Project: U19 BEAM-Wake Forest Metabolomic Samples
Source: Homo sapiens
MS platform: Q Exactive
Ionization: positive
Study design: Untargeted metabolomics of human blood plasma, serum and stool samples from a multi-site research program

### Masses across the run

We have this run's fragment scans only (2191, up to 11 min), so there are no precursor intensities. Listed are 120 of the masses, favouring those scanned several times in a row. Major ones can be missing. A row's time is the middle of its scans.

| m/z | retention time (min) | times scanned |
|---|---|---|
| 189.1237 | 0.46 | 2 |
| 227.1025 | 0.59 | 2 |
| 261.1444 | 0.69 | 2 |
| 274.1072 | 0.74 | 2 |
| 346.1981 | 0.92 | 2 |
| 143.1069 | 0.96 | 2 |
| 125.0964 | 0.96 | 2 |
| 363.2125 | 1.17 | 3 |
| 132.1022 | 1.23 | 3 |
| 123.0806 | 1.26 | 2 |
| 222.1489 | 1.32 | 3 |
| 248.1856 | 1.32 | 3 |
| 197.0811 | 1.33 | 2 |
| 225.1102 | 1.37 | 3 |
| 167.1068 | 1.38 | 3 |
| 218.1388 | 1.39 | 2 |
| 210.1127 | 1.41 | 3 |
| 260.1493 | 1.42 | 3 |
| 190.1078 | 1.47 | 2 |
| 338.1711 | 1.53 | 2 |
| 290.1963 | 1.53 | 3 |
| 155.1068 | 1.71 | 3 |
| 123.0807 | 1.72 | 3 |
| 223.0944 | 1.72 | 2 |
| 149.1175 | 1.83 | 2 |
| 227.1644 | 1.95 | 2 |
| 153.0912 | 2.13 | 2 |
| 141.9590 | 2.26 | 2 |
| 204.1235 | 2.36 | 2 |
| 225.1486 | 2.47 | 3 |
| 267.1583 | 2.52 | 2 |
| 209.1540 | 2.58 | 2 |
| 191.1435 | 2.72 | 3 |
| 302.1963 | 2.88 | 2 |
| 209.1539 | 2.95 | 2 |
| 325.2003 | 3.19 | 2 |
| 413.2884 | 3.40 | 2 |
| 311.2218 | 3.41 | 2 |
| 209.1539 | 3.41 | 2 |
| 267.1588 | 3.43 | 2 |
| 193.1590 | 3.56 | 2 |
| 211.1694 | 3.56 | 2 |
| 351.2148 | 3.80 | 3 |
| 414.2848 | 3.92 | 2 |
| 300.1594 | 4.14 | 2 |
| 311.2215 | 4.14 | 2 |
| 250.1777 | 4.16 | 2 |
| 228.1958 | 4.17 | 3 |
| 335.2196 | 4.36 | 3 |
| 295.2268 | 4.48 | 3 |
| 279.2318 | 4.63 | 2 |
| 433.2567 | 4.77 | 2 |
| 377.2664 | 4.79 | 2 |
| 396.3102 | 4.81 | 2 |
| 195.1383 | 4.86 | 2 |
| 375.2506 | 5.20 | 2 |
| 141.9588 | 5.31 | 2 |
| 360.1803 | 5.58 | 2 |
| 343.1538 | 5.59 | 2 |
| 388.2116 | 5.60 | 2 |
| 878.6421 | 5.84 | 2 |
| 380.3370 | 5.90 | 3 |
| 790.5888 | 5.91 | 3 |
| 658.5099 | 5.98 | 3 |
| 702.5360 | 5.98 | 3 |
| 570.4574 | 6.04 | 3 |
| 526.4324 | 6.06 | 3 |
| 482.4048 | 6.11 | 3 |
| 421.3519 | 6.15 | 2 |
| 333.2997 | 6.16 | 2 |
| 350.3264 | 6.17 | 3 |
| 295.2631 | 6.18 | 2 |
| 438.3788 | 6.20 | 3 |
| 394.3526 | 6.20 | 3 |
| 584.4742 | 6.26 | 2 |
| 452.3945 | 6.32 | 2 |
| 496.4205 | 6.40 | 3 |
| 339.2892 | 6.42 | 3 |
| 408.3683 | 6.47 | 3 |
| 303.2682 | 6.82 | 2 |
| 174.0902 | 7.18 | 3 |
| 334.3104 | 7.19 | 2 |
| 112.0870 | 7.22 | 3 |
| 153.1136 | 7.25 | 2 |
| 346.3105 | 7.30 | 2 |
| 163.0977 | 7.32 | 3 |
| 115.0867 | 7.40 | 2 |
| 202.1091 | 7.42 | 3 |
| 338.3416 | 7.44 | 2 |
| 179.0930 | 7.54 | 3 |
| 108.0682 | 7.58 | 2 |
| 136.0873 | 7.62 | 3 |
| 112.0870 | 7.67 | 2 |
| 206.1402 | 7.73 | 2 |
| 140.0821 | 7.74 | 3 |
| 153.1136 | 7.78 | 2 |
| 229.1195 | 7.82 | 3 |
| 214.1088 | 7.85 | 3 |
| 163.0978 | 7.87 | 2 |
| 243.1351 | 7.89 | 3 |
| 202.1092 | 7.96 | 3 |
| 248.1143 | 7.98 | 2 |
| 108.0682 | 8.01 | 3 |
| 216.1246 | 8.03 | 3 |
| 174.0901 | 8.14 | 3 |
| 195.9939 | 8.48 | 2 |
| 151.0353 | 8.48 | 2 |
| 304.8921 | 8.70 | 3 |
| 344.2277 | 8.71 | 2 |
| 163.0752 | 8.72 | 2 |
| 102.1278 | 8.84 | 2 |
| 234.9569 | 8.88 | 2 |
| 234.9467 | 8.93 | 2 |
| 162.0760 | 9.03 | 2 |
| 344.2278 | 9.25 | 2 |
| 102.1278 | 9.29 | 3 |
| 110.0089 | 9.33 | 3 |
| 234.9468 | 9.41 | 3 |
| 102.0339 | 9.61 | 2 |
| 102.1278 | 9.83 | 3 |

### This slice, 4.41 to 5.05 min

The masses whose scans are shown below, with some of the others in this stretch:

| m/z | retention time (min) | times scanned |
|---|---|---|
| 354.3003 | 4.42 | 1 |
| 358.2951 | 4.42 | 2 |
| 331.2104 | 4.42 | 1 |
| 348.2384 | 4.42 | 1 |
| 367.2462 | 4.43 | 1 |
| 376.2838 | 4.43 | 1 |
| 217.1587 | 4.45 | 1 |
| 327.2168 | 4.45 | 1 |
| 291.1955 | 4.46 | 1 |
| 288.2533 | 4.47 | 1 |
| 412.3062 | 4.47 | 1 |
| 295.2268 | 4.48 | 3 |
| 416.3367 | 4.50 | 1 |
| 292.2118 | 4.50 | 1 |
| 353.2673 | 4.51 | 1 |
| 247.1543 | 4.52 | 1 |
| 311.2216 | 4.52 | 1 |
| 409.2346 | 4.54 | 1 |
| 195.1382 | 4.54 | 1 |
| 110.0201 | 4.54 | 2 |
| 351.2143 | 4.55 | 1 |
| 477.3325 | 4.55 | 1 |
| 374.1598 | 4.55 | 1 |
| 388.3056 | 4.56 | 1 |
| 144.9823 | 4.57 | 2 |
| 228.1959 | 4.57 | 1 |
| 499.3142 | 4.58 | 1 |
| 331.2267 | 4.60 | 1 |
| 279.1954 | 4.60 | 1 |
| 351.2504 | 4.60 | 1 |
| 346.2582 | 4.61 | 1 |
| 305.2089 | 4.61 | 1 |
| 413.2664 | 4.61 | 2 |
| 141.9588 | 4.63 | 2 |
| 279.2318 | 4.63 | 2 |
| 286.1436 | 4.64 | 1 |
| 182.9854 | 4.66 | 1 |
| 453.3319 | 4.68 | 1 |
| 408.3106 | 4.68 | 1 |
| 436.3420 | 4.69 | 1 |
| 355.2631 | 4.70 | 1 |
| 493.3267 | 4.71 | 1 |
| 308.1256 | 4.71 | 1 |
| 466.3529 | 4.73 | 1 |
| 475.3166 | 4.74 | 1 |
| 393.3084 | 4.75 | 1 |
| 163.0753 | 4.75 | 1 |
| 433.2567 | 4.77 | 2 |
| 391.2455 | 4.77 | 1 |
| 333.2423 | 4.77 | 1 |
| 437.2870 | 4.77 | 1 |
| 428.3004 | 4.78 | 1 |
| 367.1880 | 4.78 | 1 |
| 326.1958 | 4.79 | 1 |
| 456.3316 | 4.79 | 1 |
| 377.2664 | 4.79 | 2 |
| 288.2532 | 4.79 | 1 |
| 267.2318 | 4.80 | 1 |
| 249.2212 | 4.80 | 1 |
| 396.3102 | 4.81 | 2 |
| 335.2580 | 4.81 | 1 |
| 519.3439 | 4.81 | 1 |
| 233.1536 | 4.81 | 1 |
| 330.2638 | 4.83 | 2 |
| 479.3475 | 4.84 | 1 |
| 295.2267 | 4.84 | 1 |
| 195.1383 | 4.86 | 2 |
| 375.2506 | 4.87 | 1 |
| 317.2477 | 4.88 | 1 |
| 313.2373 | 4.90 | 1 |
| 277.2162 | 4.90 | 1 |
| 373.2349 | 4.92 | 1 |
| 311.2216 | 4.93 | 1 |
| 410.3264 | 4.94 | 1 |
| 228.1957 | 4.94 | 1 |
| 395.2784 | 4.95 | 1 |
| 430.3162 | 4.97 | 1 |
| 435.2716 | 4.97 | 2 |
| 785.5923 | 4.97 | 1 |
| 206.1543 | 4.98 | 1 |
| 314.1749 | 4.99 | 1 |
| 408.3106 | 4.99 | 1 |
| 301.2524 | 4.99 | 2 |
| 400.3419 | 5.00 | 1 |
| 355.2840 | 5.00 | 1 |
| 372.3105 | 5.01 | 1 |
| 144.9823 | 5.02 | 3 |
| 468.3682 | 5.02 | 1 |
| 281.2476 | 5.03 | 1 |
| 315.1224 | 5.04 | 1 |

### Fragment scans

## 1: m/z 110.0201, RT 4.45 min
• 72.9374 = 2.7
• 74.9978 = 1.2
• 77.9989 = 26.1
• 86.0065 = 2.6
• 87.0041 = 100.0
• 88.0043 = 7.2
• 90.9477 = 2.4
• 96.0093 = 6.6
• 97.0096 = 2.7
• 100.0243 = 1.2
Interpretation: Likely inorganic or metal-containing ion. A better scan would help confirm this.

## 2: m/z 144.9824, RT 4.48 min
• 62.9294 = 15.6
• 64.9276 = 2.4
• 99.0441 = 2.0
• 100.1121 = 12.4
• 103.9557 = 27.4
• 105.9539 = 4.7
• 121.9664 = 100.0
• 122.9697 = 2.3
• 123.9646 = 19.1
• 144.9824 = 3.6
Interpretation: Likely inorganic or metal-containing ion.

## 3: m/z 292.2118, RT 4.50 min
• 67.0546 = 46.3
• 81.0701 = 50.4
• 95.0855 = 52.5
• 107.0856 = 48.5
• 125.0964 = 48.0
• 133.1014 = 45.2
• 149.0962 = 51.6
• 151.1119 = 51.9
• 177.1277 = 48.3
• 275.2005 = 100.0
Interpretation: By mass alone: 81.0701 C6H9+, 67.0546 C5H7+.

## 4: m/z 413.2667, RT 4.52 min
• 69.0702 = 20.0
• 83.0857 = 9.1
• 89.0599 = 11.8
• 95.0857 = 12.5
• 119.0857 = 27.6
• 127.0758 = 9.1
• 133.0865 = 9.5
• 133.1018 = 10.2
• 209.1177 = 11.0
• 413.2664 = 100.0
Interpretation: Ion C24H38NaO4+, likely [M+Na]+ of C24H38O4; structure open. A better scan would help confirm this.
Annotated peaks:
  413.2664 C24H38NaO4+ precursor
  209.1177 C12H17O3+
  133.1018 C10H13+
  127.0758 C7H11O2+
  119.0857 C9H11+
  95.0857 C7H11+
  83.0857 C6H11+
  69.0702 C5H9+
Ranked candidates for C24H38O4 [M+Na]+:
  antroquinonol, COC1=C(OC)C(O)C(CC=C(C)CCC=C(C)CCC=C(C)C)C(C)C1=O, p=6%
  CCCC=CC=CC=CCCCCCCCC1(C)CC2(C)OC(=O)CC2OO1, p=4%
  not listed, p=90%

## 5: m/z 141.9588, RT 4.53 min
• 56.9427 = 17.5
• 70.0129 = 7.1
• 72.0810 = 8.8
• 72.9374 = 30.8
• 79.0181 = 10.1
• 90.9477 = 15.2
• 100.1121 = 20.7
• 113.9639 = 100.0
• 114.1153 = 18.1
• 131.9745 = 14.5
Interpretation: Likely inorganic or metal-containing ion.

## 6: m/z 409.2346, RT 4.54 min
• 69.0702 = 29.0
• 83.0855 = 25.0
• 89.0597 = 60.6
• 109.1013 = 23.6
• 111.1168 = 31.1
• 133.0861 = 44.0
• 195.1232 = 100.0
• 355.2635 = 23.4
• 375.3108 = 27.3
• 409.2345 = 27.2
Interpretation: Ion C21H38KO5+, likely [M+K]+ of C21H38O5; structure open. This ion alone may not settle the call.
Annotated peaks:
  409.2345 C21H38KO5+ precursor
  195.1232 C8H19O5+
  111.1168 C8H15+
  109.1013 C8H13+
  83.0855 C6H11+
  69.0702 C5H9+

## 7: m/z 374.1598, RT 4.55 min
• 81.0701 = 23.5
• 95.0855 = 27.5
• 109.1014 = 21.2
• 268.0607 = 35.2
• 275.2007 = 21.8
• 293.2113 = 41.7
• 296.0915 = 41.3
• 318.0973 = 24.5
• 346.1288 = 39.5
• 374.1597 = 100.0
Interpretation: Losses from the precursor: C2H4 to 346.1288, C4H8 to 318.0973. By mass alone: 109.1014 C8H13+, 95.0855 C7H11+, 81.0701 C6H9+.

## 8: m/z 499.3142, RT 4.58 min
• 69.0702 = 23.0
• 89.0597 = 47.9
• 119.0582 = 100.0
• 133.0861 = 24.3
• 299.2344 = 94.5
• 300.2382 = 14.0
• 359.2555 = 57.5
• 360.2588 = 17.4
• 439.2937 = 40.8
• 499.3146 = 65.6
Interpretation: Ion formula probably C27H44N2NaO5+. This ion alone may not settle the call.
Annotated peaks:
  499.3146 C27H44N2NaO5+ precursor
  439.2937 C25H40N2NaO3+ (loss of C2H4O2)
  299.2344 C19H32NaO+
  119.0582 C5H8N2Na+
  69.0702 C5H9+

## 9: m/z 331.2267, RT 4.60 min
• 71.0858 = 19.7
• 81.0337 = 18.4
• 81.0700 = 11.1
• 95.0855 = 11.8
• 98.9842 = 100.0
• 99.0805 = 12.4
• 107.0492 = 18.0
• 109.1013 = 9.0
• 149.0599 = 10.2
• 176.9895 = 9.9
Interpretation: Ion C21H31O3+, likely [M+H]+ of C21H30O3; structure open.
Annotated peaks:
  149.0599 C9H9O2+
  109.1013 C8H13+
  107.0492 C7H7O+
  99.0805 C6H11O+
  95.0855 C7H11+
  81.0700 C6H9+
  81.0337 C5H5O+
  71.0858 C5H11+

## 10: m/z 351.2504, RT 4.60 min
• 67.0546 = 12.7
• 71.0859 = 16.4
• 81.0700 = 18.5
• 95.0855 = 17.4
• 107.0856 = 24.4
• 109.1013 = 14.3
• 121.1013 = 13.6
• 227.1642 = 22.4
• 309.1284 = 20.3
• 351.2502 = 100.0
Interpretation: By mass alone: 121.1013 C9H13+, 109.1013 C8H13+, 107.0856 C8H11+, 95.0855 C7H11+, 81.0700 C6H9+, 71.0859 C5H11+, 67.0546 C5H7+.

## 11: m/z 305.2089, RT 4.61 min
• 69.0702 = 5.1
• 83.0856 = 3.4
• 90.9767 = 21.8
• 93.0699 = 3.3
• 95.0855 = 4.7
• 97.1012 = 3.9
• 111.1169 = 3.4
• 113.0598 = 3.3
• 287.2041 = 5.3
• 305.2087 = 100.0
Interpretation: Ion formula probably C17H30NaO3+. This ion alone may not settle the call.
Annotated peaks:
  305.2087 C17H30NaO3+ precursor
  113.0598 C6H9O2+
  111.1169 C8H15+
  97.1012 C7H13+
  95.0855 C7H11+
  93.0699 C7H9+
  83.0856 C6H11+
  69.0702 C5H9+

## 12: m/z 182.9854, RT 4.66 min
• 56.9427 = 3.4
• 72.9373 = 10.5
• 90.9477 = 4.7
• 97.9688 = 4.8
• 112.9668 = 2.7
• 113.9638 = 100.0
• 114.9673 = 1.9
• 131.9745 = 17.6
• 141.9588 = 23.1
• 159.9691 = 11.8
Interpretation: Likely inorganic or metal-containing ion.

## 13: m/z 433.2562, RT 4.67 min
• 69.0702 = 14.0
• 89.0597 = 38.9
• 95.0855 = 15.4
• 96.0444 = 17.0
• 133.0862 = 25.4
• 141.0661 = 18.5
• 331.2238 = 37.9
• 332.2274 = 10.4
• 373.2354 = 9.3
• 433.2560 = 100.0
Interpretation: Ion formula probably C23H38NaO6+.
Annotated peaks:
  433.2560 C23H38NaO6+ precursor
  373.2354 C21H34NaO4+ (loss of C2H4O2)
  331.2238 C19H32NaO3+
  95.0855 C7H11+
  69.0702 C5H9+

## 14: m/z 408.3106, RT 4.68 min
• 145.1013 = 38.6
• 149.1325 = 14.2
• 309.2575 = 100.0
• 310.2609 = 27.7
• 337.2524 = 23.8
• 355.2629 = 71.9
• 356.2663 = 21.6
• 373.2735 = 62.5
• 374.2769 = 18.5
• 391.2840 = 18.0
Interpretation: Comes out with scan 4, and the two masses fit one molecule, C24H38O4, as [M+Na]+ there and [M+NH4]+ here. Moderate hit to 12-Ketolithocholic acid, CC(CCC(=O)O)C1CCC2C3CCC4CC(O)CCC4(C)C3CC(=O)C12C; C24H38O4 as [M+NH4]+. The formula is firmer than the structure.
Annotated peaks:
  391.2840 C24H39O4+ (loss of NH3)
  373.2735 C24H37O3+ (loss of H2O + NH3)
  355.2629 C24H35O2+ (loss of 2 H2O + NH3)
  337.2524 C24H33O+
  309.2575 C23H33+
  149.1325 C11H17+
  145.1013 C11H13+

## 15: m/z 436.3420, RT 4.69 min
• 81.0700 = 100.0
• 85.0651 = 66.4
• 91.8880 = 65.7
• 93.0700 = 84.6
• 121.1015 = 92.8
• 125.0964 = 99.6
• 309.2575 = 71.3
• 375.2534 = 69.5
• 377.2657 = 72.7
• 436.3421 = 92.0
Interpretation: Composition C26H46NO4+; not identified further.
Annotated peaks:
  436.3421 C26H46NO4+ precursor
  309.2575 C23H33+
  125.0964 C8H13O+
  121.1015 C9H13+
  93.0700 C7H9+
  85.0651 C5H9O+
  81.0700 C6H9+

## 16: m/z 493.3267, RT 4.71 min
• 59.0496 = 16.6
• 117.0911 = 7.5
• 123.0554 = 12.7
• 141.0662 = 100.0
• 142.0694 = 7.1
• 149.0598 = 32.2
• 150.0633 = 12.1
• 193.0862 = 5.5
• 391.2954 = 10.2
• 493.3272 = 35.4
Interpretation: Ranked ion formulas (unconfirmed): C27H45N2O6+, score 0.61. Under C27H45N2O6+: fragments: 391.2954 C23H39N2O3+, 193.0862 C11H13O3+, 149.0598 C9H9O2+, 141.0662 C6H9N2O2+, 123.0554 C6H7N2O+, 117.0911 C6H13O2+, 59.0496 C3H7O+.

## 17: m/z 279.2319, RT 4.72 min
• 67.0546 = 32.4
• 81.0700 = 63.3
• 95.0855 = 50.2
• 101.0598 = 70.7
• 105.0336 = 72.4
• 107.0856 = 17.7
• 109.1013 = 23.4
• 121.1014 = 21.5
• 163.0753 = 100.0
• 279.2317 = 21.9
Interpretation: Composition C18H31O2+; not identified further.
Annotated peaks:
  279.2317 C18H31O2+ precursor
  121.1014 C9H13+
  109.1013 C8H13+
  107.0856 C8H11+
  105.0336 C7H5O+
  101.0598 C5H9O2+
  95.0855 C7H11+
  81.0700 C6H9+
  67.0546 C5H7+

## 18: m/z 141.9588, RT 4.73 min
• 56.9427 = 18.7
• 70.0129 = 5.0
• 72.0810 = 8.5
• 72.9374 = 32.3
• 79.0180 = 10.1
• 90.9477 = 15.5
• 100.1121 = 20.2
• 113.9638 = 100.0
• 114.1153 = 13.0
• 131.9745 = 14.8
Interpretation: Likely inorganic or metal-containing ion.

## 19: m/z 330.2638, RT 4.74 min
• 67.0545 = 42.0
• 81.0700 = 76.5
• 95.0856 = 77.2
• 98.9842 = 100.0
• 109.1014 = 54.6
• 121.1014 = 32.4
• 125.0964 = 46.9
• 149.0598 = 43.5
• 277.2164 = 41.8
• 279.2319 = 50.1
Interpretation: Ion C18H36NO4+, likely [M+NH4]+ of C18H32O4; structure open.
Annotated peaks:
  277.2164 C18H29O2+ (loss of 2 H2O + NH3)
  149.0598 C9H9O2+
  125.0964 C8H13O+
  121.1014 C9H13+
  109.1014 C8H13+
  95.0856 C7H11+
  81.0700 C6H9+
  67.0545 C5H7+

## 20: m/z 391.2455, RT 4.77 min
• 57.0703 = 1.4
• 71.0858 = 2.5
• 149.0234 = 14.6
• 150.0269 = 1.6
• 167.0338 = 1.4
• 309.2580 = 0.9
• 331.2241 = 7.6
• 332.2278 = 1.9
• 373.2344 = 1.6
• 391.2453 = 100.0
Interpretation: Ion C21H36NaO5+, likely [M+Na]+ of C21H36O5; structure open.
Annotated peaks:
  391.2453 C21H36NaO5+ precursor
  373.2344 C21H34NaO4+ (loss of H2O)
  331.2241 C19H32NaO3+ (loss of C2H4O2)
  167.0338 C8H7O4+
  149.0234 C8H5O3+
  71.0858 C5H11+
  57.0703 C4H9+
Ranked candidates for C21H36O5 [M+Na]+:
  1,2r-diacetoxy-4r-hydroxy-n-heptadeca-16-yne, C#CCCCCCCCCCCCC(O)CC(COC(C)=O)OC(C)=O, p=10%
  [(2R,4R)-2-acetyloxy-1-hydroxyheptadec-16-yn-4-yl] acetate, C#CCCCCCCCCCCCC(CC(CO)OC(C)=O)OC(C)=O, p=10%
  1,4r-diacetoxy-2r-hydroxy-n-heptadec-16-yne, C#CCCCCCCCCCCCC(CC(O)COC(C)=O)OC(C)=O, p=4%
  not listed, p=76%

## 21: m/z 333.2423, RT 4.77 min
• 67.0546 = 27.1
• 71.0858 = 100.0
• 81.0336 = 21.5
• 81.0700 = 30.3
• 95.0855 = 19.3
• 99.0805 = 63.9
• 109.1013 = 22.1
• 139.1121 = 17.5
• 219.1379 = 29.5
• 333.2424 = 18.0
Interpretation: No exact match. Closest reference: FA 18:3;O ([M+H-H2O]+ 277.2162), shifted by +56.0262 (+C3H4O). (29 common, 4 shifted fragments) Ion formula C21H33O3+. Treat the relationship as a lead only.
Annotated peaks:
  333.2424 C21H33O3+ precursor
  219.1379 C14H19O2+
  139.1121 C9H15O+
  109.1013 C8H13+
  99.0805 C6H11O+
  95.0855 C7H11+
  81.0700 C6H9+
  71.0858 C5H11+
  67.0546 C5H7+

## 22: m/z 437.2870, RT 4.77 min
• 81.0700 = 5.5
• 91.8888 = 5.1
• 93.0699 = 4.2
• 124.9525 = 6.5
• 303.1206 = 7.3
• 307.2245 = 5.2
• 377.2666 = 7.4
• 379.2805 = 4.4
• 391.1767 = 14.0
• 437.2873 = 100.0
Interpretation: Losses from the precursor: C2H4O2 to 377.2666. By mass alone: 93.0699 C7H9+, 81.0700 C6H9+.

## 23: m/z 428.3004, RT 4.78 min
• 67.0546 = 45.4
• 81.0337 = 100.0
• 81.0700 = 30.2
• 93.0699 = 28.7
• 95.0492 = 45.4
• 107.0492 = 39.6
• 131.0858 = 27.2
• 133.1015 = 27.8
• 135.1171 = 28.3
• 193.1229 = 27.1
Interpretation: Ion formula probably C23H42NO6+.
Annotated peaks:
  193.1229 C12H17O2+
  135.1171 C10H15+
  133.1015 C10H13+
  131.0858 C10H11+
  107.0492 C7H7O+
  95.0492 C6H7O+
  93.0699 C7H9+
  81.0700 C6H9+
  81.0337 C5H5O+
  67.0546 C5H7+

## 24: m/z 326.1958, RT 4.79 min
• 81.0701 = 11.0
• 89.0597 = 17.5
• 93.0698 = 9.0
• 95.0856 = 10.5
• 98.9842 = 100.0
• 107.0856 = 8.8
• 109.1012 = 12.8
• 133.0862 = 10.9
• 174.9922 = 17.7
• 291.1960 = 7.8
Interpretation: Ion formula probably C17H28NO5+. The call may need more than this one scan. Much of the strong signal is not assigned to this ion.

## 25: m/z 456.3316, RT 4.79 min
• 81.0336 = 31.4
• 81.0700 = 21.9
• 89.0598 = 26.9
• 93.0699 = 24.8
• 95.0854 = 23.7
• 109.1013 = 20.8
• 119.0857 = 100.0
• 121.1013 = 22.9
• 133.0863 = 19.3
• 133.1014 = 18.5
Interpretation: Ion formula probably C25H46NO6+.
Annotated peaks:
  133.1014 C10H13+
  121.1013 C9H13+
  119.0857 C9H11+
  109.1013 C8H13+
  95.0854 C7H11+
  93.0699 C7H9+
  81.0700 C6H9+
  81.0336 C5H5O+

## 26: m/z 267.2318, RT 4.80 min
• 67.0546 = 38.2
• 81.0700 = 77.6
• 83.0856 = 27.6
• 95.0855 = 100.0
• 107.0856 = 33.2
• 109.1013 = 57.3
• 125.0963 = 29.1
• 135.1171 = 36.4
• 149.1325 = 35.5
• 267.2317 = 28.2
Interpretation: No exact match. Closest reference: FA 18:2;O ([M+H]+ 297.2424), shifted by -30.0106 (-CH2O). (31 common, 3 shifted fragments) So [M+H]+ of C17H30O2. The scaffold is a hypothesis.
Annotated peaks:
  267.2317 C17H31O2+ precursor
  149.1325 C11H17+
  135.1171 C10H15+
  125.0963 C8H13O+
  109.1013 C8H13+
  107.0856 C8H11+
  95.0855 C7H11+
  83.0856 C6H11+
  81.0700 C6H9+
  67.0546 C5H7+

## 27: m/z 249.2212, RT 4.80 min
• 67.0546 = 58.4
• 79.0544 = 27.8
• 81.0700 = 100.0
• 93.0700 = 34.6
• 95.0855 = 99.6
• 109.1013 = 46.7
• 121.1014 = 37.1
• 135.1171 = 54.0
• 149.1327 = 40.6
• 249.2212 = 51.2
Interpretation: Appears at about the same time as scan 26, and together they fit one molecule, C17H30O2, as [M+H]+ there and [M+H-H2O]+ here. The ion is then C17H29O+.
Annotated peaks:
  249.2212 C17H29O+ precursor
  149.1327 C11H17+
  135.1171 C10H15+
  121.1014 C9H13+
  109.1013 C8H13+
  95.0855 C7H11+
  93.0700 C7H9+
  81.0700 C6H9+
  79.0544 C6H7+
  67.0546 C5H7+

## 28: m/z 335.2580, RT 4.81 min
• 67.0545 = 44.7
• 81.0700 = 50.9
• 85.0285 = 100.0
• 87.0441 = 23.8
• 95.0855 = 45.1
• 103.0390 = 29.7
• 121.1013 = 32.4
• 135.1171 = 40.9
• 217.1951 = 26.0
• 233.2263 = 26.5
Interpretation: Composition C21H35O3+; not identified further.
Annotated peaks:
  233.2263 C17H29+
  217.1951 C16H25+
  135.1171 C10H15+
  121.1013 C9H13+
  103.0390 C4H7O3+
  95.0855 C7H11+
  87.0441 C4H7O2+
  85.0285 C4H5O2+
  81.0700 C6H9+
  67.0545 C5H7+

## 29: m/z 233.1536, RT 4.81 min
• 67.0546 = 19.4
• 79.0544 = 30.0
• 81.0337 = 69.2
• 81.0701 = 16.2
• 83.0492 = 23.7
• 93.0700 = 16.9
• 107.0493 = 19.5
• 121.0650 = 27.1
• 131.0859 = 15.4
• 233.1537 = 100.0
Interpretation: Composition C15H21O2+; not identified further.
Annotated peaks:
  233.1537 C15H21O2+ precursor
  131.0859 C10H11+
  121.0650 C8H9O+
  107.0493 C7H7O+
  93.0700 C7H9+
  83.0492 C5H7O+
  81.0701 C6H9+
  81.0337 C5H5O+
  79.0544 C6H7+
  67.0546 C5H7+

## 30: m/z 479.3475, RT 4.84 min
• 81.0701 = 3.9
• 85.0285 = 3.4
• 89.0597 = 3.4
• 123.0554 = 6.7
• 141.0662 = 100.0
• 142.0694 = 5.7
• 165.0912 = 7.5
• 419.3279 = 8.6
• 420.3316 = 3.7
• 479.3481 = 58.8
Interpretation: Ranked ion formulas (unconfirmed): C27H47N2O5+, score 0.76. Under C27H47N2O5+: peaks explained: 419.3279 C25H43N2O3+, 165.0912 C10H13O2+, 141.0662 C6H9N2O2+, 123.0554 C6H7N2O+.

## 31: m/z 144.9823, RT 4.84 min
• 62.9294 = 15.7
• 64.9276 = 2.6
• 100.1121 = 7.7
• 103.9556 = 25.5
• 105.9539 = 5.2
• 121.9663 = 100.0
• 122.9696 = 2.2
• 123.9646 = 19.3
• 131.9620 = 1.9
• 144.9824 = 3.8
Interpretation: Likely inorganic or metal-containing ion.

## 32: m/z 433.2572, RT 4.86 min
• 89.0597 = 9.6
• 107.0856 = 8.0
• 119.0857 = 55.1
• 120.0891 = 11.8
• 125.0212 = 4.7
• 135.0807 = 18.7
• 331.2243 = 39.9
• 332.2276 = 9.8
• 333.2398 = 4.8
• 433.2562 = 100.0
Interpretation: Ion C23H38NaO6+, likely [M+Na]+ of C23H38O6; structure open.
Annotated peaks:
  433.2562 C23H38NaO6+ precursor
  333.2398 C19H34NaO3+
  331.2243 C19H32NaO3+
  135.0807 C9H11O+
  125.0212 C4H6NaO3+
  119.0857 C9H11+
  107.0856 C8H11+

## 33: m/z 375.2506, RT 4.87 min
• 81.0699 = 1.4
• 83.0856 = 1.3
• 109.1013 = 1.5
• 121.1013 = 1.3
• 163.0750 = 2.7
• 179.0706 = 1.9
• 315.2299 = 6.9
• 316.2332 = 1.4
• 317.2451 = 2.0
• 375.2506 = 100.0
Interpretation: Ion C21H36NaO4+, likely [M+Na]+ of C21H36O4; structure open.
Annotated peaks:
  375.2506 C21H36NaO4+ precursor
  317.2451 C19H34NaO2+ (loss of C2H2O2)
  315.2299 C19H32NaO2+ (loss of C2H4O2)
  179.0706 C10H11O3+
  163.0750 C10H11O2+
  121.1013 C9H13+
  109.1013 C8H13+
  83.0856 C6H11+
  81.0699 C6H9+

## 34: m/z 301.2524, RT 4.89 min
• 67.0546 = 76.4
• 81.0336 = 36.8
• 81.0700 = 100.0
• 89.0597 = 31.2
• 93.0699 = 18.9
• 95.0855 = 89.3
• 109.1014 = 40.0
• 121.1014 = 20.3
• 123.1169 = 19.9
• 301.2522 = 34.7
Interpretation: Composition C21H33O+; not identified further.
Annotated peaks:
  301.2522 C21H33O+ precursor
  123.1169 C9H15+
  121.1014 C9H13+
  109.1014 C8H13+
  95.0855 C7H11+
  93.0699 C7H9+
  81.0700 C6H9+
  81.0336 C5H5O+
  67.0546 C5H7+

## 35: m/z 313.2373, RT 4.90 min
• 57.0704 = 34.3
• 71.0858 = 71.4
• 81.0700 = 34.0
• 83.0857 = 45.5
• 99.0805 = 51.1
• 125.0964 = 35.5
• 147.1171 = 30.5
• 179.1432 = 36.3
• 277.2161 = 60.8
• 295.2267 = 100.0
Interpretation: Appears at about the same time as scan 19, and the two masses fit one molecule, C18H32O4, as [M+NH4]+ there and [M+H]+ here. So this ion is probably C18H33O4+.
Annotated peaks:
  295.2267 C18H31O3+ (loss of H2O)
  277.2161 C18H29O2+ (loss of 2 H2O)
  179.1432 C12H19O+
  147.1171 C11H15+
  125.0964 C8H13O+
  99.0805 C6H11O+
  83.0857 C6H11+
  81.0700 C6H9+
  71.0858 C5H11+
  57.0704 C4H9+

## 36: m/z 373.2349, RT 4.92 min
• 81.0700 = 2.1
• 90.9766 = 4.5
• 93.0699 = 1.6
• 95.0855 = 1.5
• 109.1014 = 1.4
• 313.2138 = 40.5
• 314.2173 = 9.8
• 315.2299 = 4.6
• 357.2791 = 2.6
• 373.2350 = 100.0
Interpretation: Ion C21H34NaO4+, likely [M+Na]+ of C21H34O4; structure open.
Annotated peaks:
  373.2350 C21H34NaO4+ precursor
  315.2299 C19H32NaO2+ (loss of C2H2O2)
  313.2138 C19H30NaO2+ (loss of C2H4O2)
  81.0700 C6H9+

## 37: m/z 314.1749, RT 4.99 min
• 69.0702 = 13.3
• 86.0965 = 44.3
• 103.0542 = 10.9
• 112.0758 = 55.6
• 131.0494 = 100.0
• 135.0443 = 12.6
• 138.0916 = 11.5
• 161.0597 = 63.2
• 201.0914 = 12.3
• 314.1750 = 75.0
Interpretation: Composition C19H24NO3+; not identified further.
Annotated peaks:
  314.1750 C19H24NO3+ precursor
  201.0914 C13H13O2+
  161.0597 C10H9O2+
  138.0916 C8H12NO+
  135.0443 C8H7O2+
  131.0494 C9H7O+
  112.0758 C6H10NO+
  103.0542 C8H7+
  86.0965 C5H12N+
  69.0702 C5H9+

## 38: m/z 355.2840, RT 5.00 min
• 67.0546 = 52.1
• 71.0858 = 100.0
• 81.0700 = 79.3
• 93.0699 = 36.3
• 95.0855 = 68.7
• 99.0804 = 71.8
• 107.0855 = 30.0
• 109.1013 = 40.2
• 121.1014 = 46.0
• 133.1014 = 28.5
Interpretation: Ion C21H39O4+, likely [M+H]+ of C21H38O4; structure open.
Annotated peaks:
  133.1014 C10H13+
  121.1014 C9H13+
  109.1013 C8H13+
  107.0855 C8H11+
  99.0804 C6H11O+
  95.0855 C7H11+
  93.0699 C7H9+
  81.0700 C6H9+
  71.0858 C5H11+
  67.0546 C5H7+

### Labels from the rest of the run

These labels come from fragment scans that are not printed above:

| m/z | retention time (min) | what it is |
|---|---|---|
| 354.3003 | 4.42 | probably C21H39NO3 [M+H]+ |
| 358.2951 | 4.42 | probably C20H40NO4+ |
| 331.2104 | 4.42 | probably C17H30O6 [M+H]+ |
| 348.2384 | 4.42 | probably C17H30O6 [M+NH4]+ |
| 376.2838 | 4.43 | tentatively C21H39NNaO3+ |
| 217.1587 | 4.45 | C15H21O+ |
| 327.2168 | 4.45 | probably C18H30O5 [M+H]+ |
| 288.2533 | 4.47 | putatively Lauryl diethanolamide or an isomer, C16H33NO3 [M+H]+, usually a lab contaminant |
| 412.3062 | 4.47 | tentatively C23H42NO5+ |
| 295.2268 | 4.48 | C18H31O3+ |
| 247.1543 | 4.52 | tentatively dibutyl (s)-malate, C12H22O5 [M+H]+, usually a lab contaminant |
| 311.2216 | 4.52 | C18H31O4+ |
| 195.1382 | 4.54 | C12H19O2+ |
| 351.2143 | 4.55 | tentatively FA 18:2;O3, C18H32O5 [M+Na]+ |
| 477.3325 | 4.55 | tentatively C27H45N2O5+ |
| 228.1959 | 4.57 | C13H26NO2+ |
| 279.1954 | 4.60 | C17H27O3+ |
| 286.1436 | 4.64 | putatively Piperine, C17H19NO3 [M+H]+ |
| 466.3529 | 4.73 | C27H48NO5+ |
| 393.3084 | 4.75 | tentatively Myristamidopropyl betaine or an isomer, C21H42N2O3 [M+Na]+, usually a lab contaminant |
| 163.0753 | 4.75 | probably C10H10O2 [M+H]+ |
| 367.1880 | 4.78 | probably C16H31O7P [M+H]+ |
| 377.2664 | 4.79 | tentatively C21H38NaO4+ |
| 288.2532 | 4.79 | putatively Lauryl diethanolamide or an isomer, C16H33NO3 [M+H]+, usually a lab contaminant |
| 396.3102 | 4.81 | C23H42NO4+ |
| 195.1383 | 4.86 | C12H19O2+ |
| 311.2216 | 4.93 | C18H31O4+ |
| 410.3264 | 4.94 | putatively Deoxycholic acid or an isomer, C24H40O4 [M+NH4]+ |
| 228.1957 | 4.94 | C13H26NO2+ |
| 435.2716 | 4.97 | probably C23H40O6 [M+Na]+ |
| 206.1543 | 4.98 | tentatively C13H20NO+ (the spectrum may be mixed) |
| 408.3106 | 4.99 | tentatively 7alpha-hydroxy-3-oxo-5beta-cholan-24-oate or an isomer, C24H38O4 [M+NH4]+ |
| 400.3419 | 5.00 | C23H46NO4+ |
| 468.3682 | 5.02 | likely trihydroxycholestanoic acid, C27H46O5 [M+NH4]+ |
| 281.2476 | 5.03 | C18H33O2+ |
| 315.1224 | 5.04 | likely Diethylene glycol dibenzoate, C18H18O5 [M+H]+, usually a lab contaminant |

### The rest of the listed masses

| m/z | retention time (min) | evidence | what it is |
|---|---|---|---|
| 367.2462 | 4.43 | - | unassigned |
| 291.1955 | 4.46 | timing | probably [M+H-2H2O]+ of the molecule that gives 327.2168 (C18H30O5) |
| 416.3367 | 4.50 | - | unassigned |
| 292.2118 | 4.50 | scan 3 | unassigned |
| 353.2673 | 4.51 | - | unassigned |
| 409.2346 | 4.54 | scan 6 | probably C21H38O5 [M+K]+ |
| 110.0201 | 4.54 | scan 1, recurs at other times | probably an inorganic or metal-containing ion (perhaps background, or a peak's tail) |
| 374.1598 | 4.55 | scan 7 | unassigned |
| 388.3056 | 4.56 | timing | probably [M+NH4]+ of the molecule that gives 409.2346 (C21H38O5) |
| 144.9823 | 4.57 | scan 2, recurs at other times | probably an inorganic or metal-containing ion (perhaps background, or a peak's tail) |
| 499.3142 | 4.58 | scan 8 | tentatively C27H44N2NaO5+ |
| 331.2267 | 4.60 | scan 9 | probably C21H30O3 [M+H]+ |
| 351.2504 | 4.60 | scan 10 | unassigned |
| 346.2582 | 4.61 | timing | probably [M+NH4]+ of the molecule that gives 351.2143 (tentatively FA 18:2;O3) |
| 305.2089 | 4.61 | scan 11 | tentatively C17H30NaO3+ |
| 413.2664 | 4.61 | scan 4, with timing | probably [M+Na]+ of the molecule that gives 408.3106 (tentatively 12-Ketolithocholic acid or an isomer) |
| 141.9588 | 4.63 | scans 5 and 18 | probably an inorganic or metal-containing ion |
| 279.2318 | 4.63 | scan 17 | C18H31O2+ |
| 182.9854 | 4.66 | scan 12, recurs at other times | probably an inorganic or metal-containing ion (perhaps background, or a peak's tail) |
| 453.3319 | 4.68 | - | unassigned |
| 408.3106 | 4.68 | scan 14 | tentatively 12-Ketolithocholic acid or an isomer, C24H38O4 [M+NH4]+ |
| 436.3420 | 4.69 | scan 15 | C26H46NO4+ |
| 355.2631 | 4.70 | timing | probably [M+H-2H2O]+ of the molecule that gives 408.3106 (tentatively 12-Ketolithocholic acid or an isomer) |
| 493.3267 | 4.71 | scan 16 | unassigned |
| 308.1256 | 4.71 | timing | probably [M+Na]+ of the molecule that gives 286.1436 (putatively Piperine) |
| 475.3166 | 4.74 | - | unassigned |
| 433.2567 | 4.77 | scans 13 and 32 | probably C23H38O6 [M+Na]+ |
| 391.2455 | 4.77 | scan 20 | probably C21H36O5 [M+Na]+ |
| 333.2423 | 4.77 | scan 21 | C21H33O3+ |
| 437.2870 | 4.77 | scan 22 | unassigned |
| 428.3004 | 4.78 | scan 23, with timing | probably [M+NH4]+ of the molecule that gives 433.2567 (C23H38O6) |
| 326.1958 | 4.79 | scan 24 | tentatively C17H28NO5+ (the spectrum may be mixed) |
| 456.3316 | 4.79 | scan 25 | tentatively C25H46NO6+ |
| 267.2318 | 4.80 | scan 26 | probably C17H30O2 [M+H]+ |
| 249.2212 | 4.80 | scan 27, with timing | probably [M+H-H2O]+ of the molecule that gives 267.2318 (C17H30O2) |
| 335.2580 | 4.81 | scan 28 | C21H35O3+ |
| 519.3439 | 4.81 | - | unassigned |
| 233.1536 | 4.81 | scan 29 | C15H21O2+ |
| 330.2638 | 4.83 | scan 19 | probably C18H32O4 [M+NH4]+ |
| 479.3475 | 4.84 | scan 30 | unassigned |
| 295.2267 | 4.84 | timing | probably [M+H-H2O]+ of the molecule that gives 330.2638 (C18H32O4) |
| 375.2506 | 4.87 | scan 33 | probably C21H36O4 [M+Na]+ |
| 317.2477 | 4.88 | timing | probably [M+H-2H2O]+ of the molecule that gives 375.2506 (C21H36O4) |
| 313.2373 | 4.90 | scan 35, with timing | probably [M+H]+ of the molecule that gives 330.2638 (C18H32O4) |
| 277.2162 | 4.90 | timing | probably [M+H-2H2O]+ of the molecule that gives 330.2638 (C18H32O4) |
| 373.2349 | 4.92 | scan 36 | probably C21H34O4 [M+Na]+ |
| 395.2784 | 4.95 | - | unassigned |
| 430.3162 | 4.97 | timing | probably [M+NH4]+ of the molecule that gives 435.2716 (C23H40O6) |
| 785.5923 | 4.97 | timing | probably [2M+H]+ of the molecule that gives 410.3264 (putatively Deoxycholic acid or an isomer) |
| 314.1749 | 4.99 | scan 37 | C19H24NO3+ |
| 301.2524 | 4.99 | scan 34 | C21H33O+ |
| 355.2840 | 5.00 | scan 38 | probably C21H38O4 [M+H]+ |
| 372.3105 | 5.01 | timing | probably [M+NH4]+ of the molecule that gives 355.2840 (C21H38O4) |
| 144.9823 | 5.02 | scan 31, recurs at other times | probably an inorganic or metal-containing ion (perhaps background, or a peak's tail) |

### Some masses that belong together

- At 4.45 min, 2 masses probably come from one molecule, C18H30O5: 327.2168 [M+H]+ and 291.1955 [M+H-2H2O]+.
- At 4.54 min, 2 masses probably come from one molecule, C21H38O5: 409.2346 [M+K]+ and 388.3056 [M+NH4]+.
- At 4.55 min, 2 masses probably come from one molecule, tentatively FA 18:2;O3 (C18H32O5): 351.2143 [M+Na]+ and 346.2582 [M+NH4]+.
- At 4.64 min, 2 masses probably come from one molecule, putatively Piperine (C17H19NO3): 286.1436 [M+H]+ and 308.1256 [M+Na]+.
- At 4.68 min, 3 masses probably come from one molecule, tentatively 12-Ketolithocholic acid or an isomer (C24H38O4): 408.3106 [M+NH4]+, 413.2664 [M+Na]+ and 355.2631 [M+H-2H2O]+.
- At 4.77 min, 2 masses probably come from one molecule, C23H38O6: 433.2567 [M+Na]+ and 428.3004 [M+NH4]+.
- At 4.80 min, 2 masses probably come from one molecule, C17H30O2: 267.2318 [M+H]+ and 249.2212 [M+H-H2O]+.
- At 4.83 min, 4 masses probably come from one molecule, C18H32O4: 330.2638 [M+NH4]+, 313.2373 [M+H]+, 295.2267 [M+H-H2O]+ and 277.2162 [M+H-2H2O]+.
- At 4.87 min, 2 masses probably come from one molecule, C21H36O4: 375.2506 [M+Na]+ and 317.2477 [M+H-2H2O]+.
- At 4.94 min, 2 masses probably come from one molecule, putatively Deoxycholic acid or an isomer (C24H40O4): 410.3264 [M+NH4]+ and 785.5923 [2M+H]+.
- At 4.97 min, 2 masses probably come from one molecule, C23H40O6: 435.2716 [M+Na]+ and 430.3162 [M+NH4]+.
- At 5.00 min, 2 masses probably come from one molecule, C21H38O4: 355.2840 [M+H]+ and 372.3105 [M+NH4]+.